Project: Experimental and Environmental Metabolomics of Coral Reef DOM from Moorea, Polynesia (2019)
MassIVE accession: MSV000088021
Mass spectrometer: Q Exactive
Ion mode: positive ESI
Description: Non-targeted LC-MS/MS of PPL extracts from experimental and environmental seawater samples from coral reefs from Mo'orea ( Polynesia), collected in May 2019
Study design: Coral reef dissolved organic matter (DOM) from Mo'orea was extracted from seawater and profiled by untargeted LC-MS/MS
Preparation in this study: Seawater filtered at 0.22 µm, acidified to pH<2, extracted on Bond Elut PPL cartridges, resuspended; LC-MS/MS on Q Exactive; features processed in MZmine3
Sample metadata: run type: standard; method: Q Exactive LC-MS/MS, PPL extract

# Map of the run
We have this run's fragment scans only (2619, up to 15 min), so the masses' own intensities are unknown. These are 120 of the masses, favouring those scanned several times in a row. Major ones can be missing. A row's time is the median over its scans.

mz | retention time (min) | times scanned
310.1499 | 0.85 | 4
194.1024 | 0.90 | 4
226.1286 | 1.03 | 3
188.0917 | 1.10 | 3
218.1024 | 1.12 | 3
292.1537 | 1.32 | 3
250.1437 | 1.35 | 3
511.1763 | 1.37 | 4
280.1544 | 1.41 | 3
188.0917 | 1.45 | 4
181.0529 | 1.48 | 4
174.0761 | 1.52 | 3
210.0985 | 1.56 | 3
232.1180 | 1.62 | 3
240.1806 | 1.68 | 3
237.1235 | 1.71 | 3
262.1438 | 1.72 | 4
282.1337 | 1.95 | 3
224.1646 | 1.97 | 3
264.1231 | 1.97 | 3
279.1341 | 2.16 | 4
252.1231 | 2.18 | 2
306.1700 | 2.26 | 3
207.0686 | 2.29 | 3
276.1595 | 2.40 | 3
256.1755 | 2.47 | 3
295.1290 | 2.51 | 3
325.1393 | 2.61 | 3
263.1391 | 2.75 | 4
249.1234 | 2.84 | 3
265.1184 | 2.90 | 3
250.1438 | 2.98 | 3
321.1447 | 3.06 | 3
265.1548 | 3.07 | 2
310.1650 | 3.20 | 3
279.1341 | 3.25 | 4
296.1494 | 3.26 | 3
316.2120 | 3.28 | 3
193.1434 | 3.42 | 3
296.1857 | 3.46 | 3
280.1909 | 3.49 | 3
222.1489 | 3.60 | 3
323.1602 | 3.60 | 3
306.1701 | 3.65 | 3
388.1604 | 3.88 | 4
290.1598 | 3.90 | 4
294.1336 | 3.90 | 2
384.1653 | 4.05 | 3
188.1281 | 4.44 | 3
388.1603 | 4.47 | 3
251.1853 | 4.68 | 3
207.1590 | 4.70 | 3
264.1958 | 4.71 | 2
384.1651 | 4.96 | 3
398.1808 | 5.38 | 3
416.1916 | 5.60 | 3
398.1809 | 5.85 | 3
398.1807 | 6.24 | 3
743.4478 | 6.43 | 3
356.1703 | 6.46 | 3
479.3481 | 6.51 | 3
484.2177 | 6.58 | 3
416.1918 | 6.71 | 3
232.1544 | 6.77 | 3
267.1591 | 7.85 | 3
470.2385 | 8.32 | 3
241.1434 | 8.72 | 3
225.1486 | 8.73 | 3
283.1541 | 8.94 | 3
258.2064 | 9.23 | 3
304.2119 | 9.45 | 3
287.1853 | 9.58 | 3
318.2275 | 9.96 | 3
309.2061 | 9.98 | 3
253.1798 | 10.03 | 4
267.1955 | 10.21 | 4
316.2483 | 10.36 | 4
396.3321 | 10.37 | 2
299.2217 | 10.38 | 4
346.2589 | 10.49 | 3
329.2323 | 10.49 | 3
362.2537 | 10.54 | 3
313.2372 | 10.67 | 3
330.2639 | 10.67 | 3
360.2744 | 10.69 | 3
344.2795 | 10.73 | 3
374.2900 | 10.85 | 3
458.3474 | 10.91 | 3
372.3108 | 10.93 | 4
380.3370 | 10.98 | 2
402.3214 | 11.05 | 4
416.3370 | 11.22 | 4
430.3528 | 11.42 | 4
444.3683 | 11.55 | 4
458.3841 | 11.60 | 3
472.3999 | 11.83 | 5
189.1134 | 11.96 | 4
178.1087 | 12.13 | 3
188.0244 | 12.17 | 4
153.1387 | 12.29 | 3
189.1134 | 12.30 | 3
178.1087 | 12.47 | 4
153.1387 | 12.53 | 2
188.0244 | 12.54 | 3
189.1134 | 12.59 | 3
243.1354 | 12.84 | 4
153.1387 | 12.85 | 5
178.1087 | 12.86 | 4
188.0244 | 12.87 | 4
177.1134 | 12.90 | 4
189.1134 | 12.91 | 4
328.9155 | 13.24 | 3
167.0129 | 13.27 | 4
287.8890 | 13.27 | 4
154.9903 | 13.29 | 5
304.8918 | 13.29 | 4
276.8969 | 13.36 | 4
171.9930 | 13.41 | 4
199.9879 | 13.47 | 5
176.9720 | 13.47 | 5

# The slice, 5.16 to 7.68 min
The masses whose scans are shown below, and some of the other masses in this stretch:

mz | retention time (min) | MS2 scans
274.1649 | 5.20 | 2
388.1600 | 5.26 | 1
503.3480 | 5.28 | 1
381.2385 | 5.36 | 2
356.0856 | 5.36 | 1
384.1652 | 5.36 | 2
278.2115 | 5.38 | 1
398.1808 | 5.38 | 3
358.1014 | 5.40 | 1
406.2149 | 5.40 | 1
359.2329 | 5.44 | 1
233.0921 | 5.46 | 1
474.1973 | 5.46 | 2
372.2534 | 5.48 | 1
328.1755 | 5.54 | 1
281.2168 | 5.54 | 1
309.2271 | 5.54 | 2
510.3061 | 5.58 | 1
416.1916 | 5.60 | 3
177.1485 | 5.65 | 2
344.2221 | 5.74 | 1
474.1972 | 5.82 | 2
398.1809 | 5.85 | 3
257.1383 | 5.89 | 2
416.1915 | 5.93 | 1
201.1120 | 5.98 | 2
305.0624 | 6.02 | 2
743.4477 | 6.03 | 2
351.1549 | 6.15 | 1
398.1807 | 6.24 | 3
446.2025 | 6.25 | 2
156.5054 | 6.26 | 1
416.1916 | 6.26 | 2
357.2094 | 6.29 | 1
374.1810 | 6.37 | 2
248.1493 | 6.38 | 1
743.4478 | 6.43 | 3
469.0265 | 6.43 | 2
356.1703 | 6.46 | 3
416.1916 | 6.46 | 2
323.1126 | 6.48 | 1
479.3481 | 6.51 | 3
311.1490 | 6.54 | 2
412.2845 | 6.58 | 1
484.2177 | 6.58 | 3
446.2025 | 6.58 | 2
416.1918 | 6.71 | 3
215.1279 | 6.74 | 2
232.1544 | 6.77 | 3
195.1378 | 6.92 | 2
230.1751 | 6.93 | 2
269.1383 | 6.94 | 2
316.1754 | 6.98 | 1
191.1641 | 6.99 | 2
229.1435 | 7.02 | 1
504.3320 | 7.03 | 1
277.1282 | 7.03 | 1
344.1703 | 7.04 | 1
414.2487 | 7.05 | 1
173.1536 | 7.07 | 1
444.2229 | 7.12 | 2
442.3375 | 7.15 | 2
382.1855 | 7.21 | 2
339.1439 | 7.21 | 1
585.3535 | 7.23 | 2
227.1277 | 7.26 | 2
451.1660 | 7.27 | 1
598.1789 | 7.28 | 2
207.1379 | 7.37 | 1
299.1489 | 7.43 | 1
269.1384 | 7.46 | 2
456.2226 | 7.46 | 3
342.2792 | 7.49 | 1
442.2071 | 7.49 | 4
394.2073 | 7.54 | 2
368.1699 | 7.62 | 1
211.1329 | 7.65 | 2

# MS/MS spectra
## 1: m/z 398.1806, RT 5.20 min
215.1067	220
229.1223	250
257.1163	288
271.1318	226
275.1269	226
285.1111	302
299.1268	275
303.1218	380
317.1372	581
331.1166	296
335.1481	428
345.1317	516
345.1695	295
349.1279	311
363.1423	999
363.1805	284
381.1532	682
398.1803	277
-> Ion C19H28NO8+, likely [M+NH4]+ of C19H24O8; structure open.

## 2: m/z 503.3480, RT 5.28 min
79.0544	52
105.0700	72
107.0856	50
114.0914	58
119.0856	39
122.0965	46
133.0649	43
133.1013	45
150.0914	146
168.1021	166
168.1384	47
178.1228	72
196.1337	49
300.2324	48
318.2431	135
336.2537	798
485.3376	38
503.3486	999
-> Composition C29H47N2O5+; not identified further. Confidence 0.97.
Peaks: 79.0544 C6H7+ | 105.0700 C8H9+ | 107.0856 C8H11+ | 114.0914 C6H12NO+ | 119.0856 C9H11+ | 122.0965 C8H12N+ | 133.0649 C9H9O+ | 133.1013 C10H13+ | 150.0914 C9H12NO+ | 168.1021 C9H14NO2+ | 168.1384 C10H18NO+ | 178.1228 C11H16NO+ | 196.1337 C11H18NO2+ | 300.2324 C20H30NO+ | 318.2431 C20H32NO2+ | 336.2537 C20H34NO3+ | 485.3376 C29H45N2O4+ | 503.3486 precursor

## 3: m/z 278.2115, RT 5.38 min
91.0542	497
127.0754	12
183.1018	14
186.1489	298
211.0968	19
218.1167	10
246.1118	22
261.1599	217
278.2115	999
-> Ion C17H28NO2+, likely [M]+ of C17H28NO2; structure open. Confidence 0.81.
Peaks: 91.0542 C7H7+ | 186.1489 C10H20NO2+ | 278.2115 precursor

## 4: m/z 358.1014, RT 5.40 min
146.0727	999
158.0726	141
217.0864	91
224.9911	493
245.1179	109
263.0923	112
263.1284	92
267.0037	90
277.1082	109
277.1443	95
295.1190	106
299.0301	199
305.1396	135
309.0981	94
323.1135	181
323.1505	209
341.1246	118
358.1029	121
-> Likely metal adduct ion. Confidence 0.52.

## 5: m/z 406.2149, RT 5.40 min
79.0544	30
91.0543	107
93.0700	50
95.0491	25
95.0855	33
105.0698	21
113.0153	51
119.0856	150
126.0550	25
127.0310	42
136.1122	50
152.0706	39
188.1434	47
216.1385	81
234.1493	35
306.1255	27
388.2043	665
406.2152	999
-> Ion C23H33ClNO3+, likely [M+H]+ of C23H32ClNO3; structure open. Confidence 0.91.
Peaks: 79.0544 C6H7+ | 91.0543 C7H7+ | 93.0700 C7H9+ | 95.0855 C7H11+ | 113.0153 C6H6Cl+ | 119.0856 C9H11+ | 127.0310 C7H8Cl+ | 136.1122 C9H14N+ | 152.0706 C8H10NO2+ | 188.1434 C13H18N+ | 216.1385 C14H18NO+ | 234.1493 C14H20NO2+ | 306.1255 C17H21ClNO2+ | 388.2043 C23H31ClNO2+ | 406.2152 precursor
Candidates for C23H32ClNO3 [M+H]+, with the chance of each: halichlorine, CC1C=CC(O)C=C(Cl)CCOC(=O)C2=CCC3CCCC4(CCCC14)N3C2: 19% | other: 81%

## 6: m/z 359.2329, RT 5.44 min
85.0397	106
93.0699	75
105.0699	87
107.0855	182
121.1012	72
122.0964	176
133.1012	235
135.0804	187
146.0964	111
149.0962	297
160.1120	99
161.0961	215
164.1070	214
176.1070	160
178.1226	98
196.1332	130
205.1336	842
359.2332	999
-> Composition C21H31N2O3+; not identified further. Confidence 0.93.
Peaks: 85.0397 C3H5N2O+ | 93.0699 C7H9+ | 105.0699 C8H9+ | 107.0855 C8H11+ | 121.1012 C9H13+ | 122.0964 C8H12N+ | 133.1012 C10H13+ | 135.0804 C9H11O+ | 146.0964 C10H12N+ | 149.0962 C10H13O+ | 160.1120 C11H14N+ | 161.0961 C11H13O+ | 164.1070 C10H14NO+ | 176.1070 C11H14NO+ | 178.1226 C11H16NO+ | 196.1332 C11H18NO2+ | 205.1336 C12H17N2O+ | 359.2332 precursor

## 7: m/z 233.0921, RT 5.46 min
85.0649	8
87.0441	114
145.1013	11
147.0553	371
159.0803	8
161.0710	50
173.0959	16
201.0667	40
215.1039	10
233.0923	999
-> Ion C12H13N2O3+, likely [M+H]+ of C12H12N2O3; structure open. Confidence 0.97.
Peaks: 87.0441 C4H7O2+ | 147.0553 C8H7N2O+ | 161.0710 C9H9N2O+ | 201.0667 C11H9N2O2+ | 233.0923 precursor
Candidates for C12H12N2O3 [M+H]+, with the chance of each: methyl 3-(4-oxoquinazolin-3-yl)propanoate, COC(=O)CCn1cnc2ccccc2c1=O: 23% | other: 77%

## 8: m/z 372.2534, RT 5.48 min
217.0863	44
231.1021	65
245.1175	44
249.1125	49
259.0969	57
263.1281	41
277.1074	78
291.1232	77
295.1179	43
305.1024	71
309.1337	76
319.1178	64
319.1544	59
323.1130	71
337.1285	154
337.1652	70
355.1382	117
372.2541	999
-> Not annotated.

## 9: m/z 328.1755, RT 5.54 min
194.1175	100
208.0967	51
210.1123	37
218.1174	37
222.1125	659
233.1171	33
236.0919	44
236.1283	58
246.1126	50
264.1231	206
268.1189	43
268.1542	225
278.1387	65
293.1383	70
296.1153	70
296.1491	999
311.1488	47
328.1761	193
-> Composition C16H26NO6+; not identified further. Confidence 1.00.
Peaks: 194.1175 C11H16NO2+ | 208.0967 C11H14NO3+ | 222.1125 C12H16NO3+ | 236.1283 C13H18NO3+ | 246.1126 C14H16NO3+ | 264.1231 C14H18NO4+ | 268.1189 C13H18NO5+ | 268.1542 C14H22NO4+ | 278.1387 C15H20NO4+ | 293.1383 C16H21O5+ | 296.1491 C15H22NO5+ | 311.1488 C16H23O6+ | 328.1761 precursor

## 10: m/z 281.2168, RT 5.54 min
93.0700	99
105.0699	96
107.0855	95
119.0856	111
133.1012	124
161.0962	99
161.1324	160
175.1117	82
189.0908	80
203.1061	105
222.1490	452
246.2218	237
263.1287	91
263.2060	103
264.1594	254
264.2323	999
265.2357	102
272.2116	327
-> Mass differences fit H2O to 263.2060.

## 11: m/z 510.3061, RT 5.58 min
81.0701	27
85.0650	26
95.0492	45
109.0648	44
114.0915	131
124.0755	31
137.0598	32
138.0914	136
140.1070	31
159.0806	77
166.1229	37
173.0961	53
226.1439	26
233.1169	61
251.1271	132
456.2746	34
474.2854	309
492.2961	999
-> Composition C27H44NO8+; not identified further. Confidence 1.00.
Peaks: 95.0492 C6H7O+ | 109.0648 C7H9O+ | 114.0915 C6H12NO+ | 138.0914 C8H12NO+ | 159.0806 C11H11O+ | 173.0961 C12H13O+ | 233.1169 C14H17O3+ | 251.1271 C14H19O4+ | 474.2854 C27H40NO6+ | 492.2961 C27H42NO7+

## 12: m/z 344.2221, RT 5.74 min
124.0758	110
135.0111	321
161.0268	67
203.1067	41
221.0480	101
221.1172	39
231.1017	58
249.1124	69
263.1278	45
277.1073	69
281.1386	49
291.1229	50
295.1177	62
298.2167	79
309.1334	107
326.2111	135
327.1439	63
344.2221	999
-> Ion C21H30NO3+, likely [M+H]+ of C21H29NO3; structure open.

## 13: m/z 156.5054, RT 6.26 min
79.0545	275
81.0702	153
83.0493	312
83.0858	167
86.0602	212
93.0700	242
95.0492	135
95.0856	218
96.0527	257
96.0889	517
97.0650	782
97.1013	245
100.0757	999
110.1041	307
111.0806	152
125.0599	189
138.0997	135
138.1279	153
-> No annotation.

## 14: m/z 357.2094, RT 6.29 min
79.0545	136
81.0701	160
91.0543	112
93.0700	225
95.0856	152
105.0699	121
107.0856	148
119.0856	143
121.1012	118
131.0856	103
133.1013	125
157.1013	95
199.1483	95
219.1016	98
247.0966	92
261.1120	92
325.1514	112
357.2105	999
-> By mass alone: 157.1013 C12H13+, 133.1013 C10H13+, 131.0856 C10H11+, 121.1012 C9H13+, 119.0856 C9H11+, 107.0856 C8H11+, 105.0699 C8H9+, 95.0856 C7H11+, 93.0700 C7H9+, 91.0543 C7H7+, 81.0701 C6H9+, 79.0545 C6H7+. Often a marker: 91.0543 (benzyl or tropylium); isomers are possible. Tentative formulas, best first: C22H30ClN2+ 0.35; C19H33O4S+ 0.13.

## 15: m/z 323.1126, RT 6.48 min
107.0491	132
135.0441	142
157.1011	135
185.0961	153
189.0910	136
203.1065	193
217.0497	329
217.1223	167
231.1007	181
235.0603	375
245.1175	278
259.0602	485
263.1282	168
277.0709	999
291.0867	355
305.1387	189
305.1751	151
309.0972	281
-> Ion C16H19O7+, likely [M+H]+ of C16H18O7; structure open. Confidence 0.85.
Peaks: 107.0491 C7H7O+ | 135.0441 C8H7O2+ | 157.1011 C12H13+ | 185.0961 C13H13O+ | 189.0910 C12H13O2+ | 203.1065 C13H15O2+ | 217.0497 C12H9O4+ | 217.1223 C14H17O2+ | 235.0603 C12H11O5+ | 245.1175 C15H17O3+ | 259.0602 C14H11O5+ | 277.0709 C14H13O6+ | 291.0867 C15H15O6+ | 309.0972 C15H17O7+

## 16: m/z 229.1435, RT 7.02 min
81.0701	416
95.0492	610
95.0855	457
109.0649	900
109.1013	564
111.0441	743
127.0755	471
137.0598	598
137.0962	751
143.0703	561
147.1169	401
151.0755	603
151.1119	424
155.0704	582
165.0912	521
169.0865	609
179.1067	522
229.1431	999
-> Composition C12H21O4+; not identified further. Confidence 0.98.
Peaks: 81.0701 C6H9+ | 95.0492 C6H7O+ | 95.0855 C7H11+ | 109.0649 C7H9O+ | 109.1013 C8H13+ | 111.0441 C6H7O2+ | 127.0755 C7H11O2+ | 137.0962 C9H13O+ | 143.0703 C7H11O3+ | 147.1169 C11H15+ | 151.0755 C9H11O2+ | 151.1119 C10H15O+ | 155.0704 C8H11O3+ | 165.0912 C10H13O2+ | 169.0865 C9H13O3+ | 179.1067 C11H15O2+ | 229.1431 precursor

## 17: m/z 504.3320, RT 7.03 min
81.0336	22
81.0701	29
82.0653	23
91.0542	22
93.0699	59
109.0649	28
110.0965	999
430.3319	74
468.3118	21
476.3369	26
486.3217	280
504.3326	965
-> Composition C29H46NO6+; not identified further. Confidence 1.00.
Peaks: 93.0699 C7H9+ | 110.0965 C7H12N+ | 430.3319 C27H44NO3+ | 486.3217 C29H44NO5+ | 504.3326 precursor

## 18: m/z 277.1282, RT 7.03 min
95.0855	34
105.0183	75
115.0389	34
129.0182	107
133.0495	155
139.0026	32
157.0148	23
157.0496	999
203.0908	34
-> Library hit: Triethyl citrate; C12H20O7; [M+H]+; CCOC(=O)CC(O)(CC(=O)OCC)C(=O)OCC. (Organic acids and derivatives > Carboxylic acids and derivatives).
Peaks: 105.0183 C3H5O4+ | 115.0389 C5H7O3+ | 129.0182 C5H5O4+ | 133.0495 C5H9O4+ | 157.0496 C7H9O4+ | 203.0908 C9H15O5+

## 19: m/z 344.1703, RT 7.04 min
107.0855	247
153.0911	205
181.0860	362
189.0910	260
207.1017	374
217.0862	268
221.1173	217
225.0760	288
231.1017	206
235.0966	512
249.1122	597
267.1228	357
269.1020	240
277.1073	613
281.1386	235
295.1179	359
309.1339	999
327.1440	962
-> Ion C16H26NO7+, likely [M+NH4]+ of C16H22O7; structure open. Confidence 1.00.
Peaks: 107.0855 C8H11+ | 153.0911 C9H13O2+ | 181.0860 C10H13O3+ | 189.0910 C12H13O2+ | 207.1017 C12H15O3+ | 217.0862 C13H13O3+ | 221.1173 C13H17O3+ | 225.0760 C11H13O5+ | 231.1017 C14H15O3+ | 235.0966 C13H15O4+ | 249.1122 C14H17O4+ | 267.1228 C14H19O5+ | 269.1020 C13H17O6+ | 277.1073 C15H17O5+ | 281.1386 C15H21O5+ | 295.1179 C15H19O6+ | 309.1339 C16H21O6+ | 327.1440 C16H23O7+

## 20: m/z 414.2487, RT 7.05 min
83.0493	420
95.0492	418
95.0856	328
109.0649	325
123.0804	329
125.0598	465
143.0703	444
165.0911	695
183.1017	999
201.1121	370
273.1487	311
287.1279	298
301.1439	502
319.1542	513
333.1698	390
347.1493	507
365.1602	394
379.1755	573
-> Composition C21H36NO7+; not identified further. Confidence 0.95.
Peaks: 83.0493 C5H7O+ | 95.0492 C6H7O+ | 95.0856 C7H11+ | 109.0649 C7H9O+ | 123.0804 C8H11O+ | 125.0598 C7H9O2+ | 143.0703 C7H11O3+ | 165.0911 C10H13O2+ | 183.1017 C10H15O3+ | 201.1121 C10H17O4+ | 301.1439 C18H21O4+ | 319.1542 C18H23O5+ | 333.1698 C19H25O5+

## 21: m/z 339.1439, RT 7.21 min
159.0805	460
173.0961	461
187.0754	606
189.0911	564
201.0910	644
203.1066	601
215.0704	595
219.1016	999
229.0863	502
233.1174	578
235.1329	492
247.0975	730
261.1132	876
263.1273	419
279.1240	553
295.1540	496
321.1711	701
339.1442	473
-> Ion C17H23O7+, likely [M+H]+ of C17H22O7; structure open. Confidence 0.89.
Peaks: 159.0805 C11H11O+ | 173.0961 C12H13O+ | 187.0754 C12H11O2+ | 189.0911 C12H13O2+ | 201.0910 C13H13O2+ | 203.1066 C13H15O2+ | 219.1016 C13H15O3+ | 229.0863 C14H13O3+ | 233.1174 C14H17O3+ | 235.1329 C14H19O3+ | 247.0975 C14H15O4+ | 261.1132 C15H17O4+ | 263.1273 C15H19O4+ | 295.1540 C16H23O5+ | 339.1442 precursor

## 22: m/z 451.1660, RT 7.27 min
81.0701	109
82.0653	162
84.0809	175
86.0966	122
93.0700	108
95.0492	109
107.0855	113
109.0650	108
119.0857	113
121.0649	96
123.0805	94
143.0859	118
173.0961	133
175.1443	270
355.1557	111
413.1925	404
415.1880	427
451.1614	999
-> By mass alone: 143.0859 C11H11+, 123.0805 C8H11O+, 121.0649 C8H9O+, 119.0857 C9H11+, 109.0650 C7H9O+, 107.0855 C8H11+, 95.0492 C6H7O+, 93.0700 C7H9+, 86.0966 C5H12N+, 84.0809 C5H10N+, 82.0653 C5H8N+, 81.0701 C6H9+. Often a marker: 86.0966 (leucine or isoleucine immonium), 84.0809 (lysine or pipecolate immonium); isomers are possible.

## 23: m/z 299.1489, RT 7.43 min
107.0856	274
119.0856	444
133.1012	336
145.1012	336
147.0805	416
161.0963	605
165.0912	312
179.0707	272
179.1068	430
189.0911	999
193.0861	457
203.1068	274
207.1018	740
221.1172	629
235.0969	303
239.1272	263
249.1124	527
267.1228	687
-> Ion C15H23O6+, likely [M+H]+ of C15H22O6; structure open. Confidence 0.90.
Peaks: 107.0856 C8H11+ | 119.0856 C9H11+ | 133.1012 C10H13+ | 145.1012 C11H13+ | 147.0805 C10H11O+ | 161.0963 C11H13O+ | 165.0912 C10H13O2+ | 179.0707 C10H11O3+ | 179.1068 C11H15O2+ | 189.0911 C12H13O2+ | 193.0861 C11H13O3+ | 203.1068 C13H15O2+ | 207.1018 C12H15O3+ | 221.1172 C13H17O3+ | 235.0969 C13H15O4+ | 239.1272 C13H19O4+ | 249.1124 C14H17O4+ | 267.1228 C14H19O5+

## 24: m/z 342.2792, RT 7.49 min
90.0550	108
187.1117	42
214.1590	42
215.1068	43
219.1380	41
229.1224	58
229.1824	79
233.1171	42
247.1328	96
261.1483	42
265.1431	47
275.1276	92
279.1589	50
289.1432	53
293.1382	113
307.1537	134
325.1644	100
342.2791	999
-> By mass alone: 90.0550 C3H8NO2+.

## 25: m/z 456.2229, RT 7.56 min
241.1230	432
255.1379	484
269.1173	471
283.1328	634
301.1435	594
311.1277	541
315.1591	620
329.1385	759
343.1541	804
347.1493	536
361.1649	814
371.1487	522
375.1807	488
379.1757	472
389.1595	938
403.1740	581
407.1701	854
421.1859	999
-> Ion C22H34NO9+, likely [M+NH4]+ of C22H30O9; structure open. Confidence 0.97.
Peaks: 241.1230 C16H17O2+ | 311.1277 C19H19O4+ | 315.1591 C19H23O4+ | 329.1385 C19H21O5+ | 343.1541 C20H23O5+ | 347.1493 C19H23O6+ | 361.1649 C20H25O6+ | 371.1487 C21H23O6+ | 375.1807 C21H27O6+ | 379.1757 C20H27O7+ | 389.1595 C21H25O7+ | 407.1701 C21H27O8+ | 421.1859 C22H29O8+

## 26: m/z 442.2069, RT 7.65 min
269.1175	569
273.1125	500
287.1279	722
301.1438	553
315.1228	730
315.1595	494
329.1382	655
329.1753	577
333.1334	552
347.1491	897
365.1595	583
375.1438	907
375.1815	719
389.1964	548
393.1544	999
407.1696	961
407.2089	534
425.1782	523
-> Ion C21H32NO9+, likely [M+NH4]+ of C21H28O9; structure open. Confidence 0.95.
Peaks: 301.1438 C18H21O4+ | 315.1228 C18H19O5+ | 315.1595 C19H23O4+ | 329.1382 C19H21O5+ | 329.1753 C20H25O4+ | 333.1334 C18H21O6+ | 347.1491 C19H23O6+ | 365.1595 C19H25O7+ | 375.1438 C20H23O7+ | 393.1544 C20H25O8+ | 407.1696 C21H27O8+

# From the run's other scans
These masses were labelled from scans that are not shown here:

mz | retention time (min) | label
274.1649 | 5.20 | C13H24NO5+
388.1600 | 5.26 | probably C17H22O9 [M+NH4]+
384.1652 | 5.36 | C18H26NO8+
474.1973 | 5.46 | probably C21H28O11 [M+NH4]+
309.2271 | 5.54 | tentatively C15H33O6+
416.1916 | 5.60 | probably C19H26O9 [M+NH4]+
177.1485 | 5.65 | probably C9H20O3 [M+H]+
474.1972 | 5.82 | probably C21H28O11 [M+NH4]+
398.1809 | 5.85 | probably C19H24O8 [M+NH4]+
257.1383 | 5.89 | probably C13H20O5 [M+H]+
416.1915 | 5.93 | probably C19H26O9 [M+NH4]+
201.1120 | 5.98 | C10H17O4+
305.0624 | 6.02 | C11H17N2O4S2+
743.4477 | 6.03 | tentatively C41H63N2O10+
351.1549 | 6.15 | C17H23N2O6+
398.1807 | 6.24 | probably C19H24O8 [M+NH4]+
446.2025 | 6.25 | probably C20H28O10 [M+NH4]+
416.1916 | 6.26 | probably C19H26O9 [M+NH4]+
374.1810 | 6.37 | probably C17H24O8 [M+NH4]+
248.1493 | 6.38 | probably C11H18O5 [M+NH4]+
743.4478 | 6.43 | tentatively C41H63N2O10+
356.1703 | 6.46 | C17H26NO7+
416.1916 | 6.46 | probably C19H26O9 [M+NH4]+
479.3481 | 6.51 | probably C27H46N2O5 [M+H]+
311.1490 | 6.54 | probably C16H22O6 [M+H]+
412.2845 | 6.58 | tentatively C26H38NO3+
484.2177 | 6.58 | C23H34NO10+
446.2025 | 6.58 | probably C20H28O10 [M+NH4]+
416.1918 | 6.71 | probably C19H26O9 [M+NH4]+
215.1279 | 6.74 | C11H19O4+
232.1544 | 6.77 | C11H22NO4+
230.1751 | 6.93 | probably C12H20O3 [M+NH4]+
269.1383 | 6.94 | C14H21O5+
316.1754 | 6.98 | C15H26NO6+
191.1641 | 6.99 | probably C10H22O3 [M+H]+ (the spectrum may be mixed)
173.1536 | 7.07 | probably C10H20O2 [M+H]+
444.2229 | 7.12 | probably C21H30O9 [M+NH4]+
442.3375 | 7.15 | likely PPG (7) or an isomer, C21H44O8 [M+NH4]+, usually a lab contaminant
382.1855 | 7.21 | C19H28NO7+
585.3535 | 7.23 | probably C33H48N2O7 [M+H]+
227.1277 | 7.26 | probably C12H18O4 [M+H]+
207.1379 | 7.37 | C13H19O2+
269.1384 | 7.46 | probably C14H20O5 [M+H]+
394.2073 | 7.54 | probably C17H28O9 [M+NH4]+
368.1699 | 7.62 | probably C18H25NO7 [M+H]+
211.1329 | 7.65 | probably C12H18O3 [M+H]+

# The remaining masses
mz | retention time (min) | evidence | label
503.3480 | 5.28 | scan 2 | C29H47N2O5+
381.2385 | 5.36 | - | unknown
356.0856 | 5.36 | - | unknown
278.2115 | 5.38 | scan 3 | probably C17H28NO2 [M]+
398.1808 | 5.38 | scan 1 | probably C19H24O8 [M+NH4]+
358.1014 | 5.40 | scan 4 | probably a metal adduct ion
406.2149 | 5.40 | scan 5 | probably C23H32ClNO3 [M+H]+
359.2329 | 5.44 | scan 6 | C21H31N2O3+
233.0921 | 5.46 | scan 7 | probably C12H12N2O3 [M+H]+
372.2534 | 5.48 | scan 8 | unknown
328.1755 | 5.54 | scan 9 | C16H26NO6+
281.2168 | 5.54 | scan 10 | unknown
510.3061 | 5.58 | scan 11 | C27H44NO8+
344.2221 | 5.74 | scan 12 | probably C21H29NO3 [M+H]+
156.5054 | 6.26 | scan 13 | unknown
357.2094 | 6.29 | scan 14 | unknown
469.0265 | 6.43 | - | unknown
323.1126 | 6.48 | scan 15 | probably C16H18O7 [M+H]+
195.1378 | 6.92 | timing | probably [M+H-H2O]+ of the molecule that gives 230.1751 (C12H20O3)
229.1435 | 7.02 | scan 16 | C12H21O4+
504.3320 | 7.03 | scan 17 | C29H46NO6+
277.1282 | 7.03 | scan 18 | putatively Triethyl citrate, C12H20O7 [M+H]+, usually a lab contaminant
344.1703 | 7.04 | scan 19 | probably C16H22O7 [M+NH4]+
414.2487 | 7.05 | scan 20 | C21H36NO7+
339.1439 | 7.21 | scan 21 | probably C17H22O7 [M+H]+
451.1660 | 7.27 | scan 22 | unknown
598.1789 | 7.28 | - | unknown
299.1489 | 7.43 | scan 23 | probably C15H22O6 [M+H]+
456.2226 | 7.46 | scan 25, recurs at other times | probably C22H30O9 [M+NH4]+ (perhaps background, or a peak's tail)
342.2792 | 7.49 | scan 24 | unknown
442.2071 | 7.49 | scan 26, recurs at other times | probably C21H28O9 [M+NH4]+ (perhaps background, or a peak's tail)

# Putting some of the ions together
- At 6.93 min, 2 masses probably come from one molecule, C12H20O3: 230.1751 [M+NH4]+ and 195.1378 [M+H-H2O]+.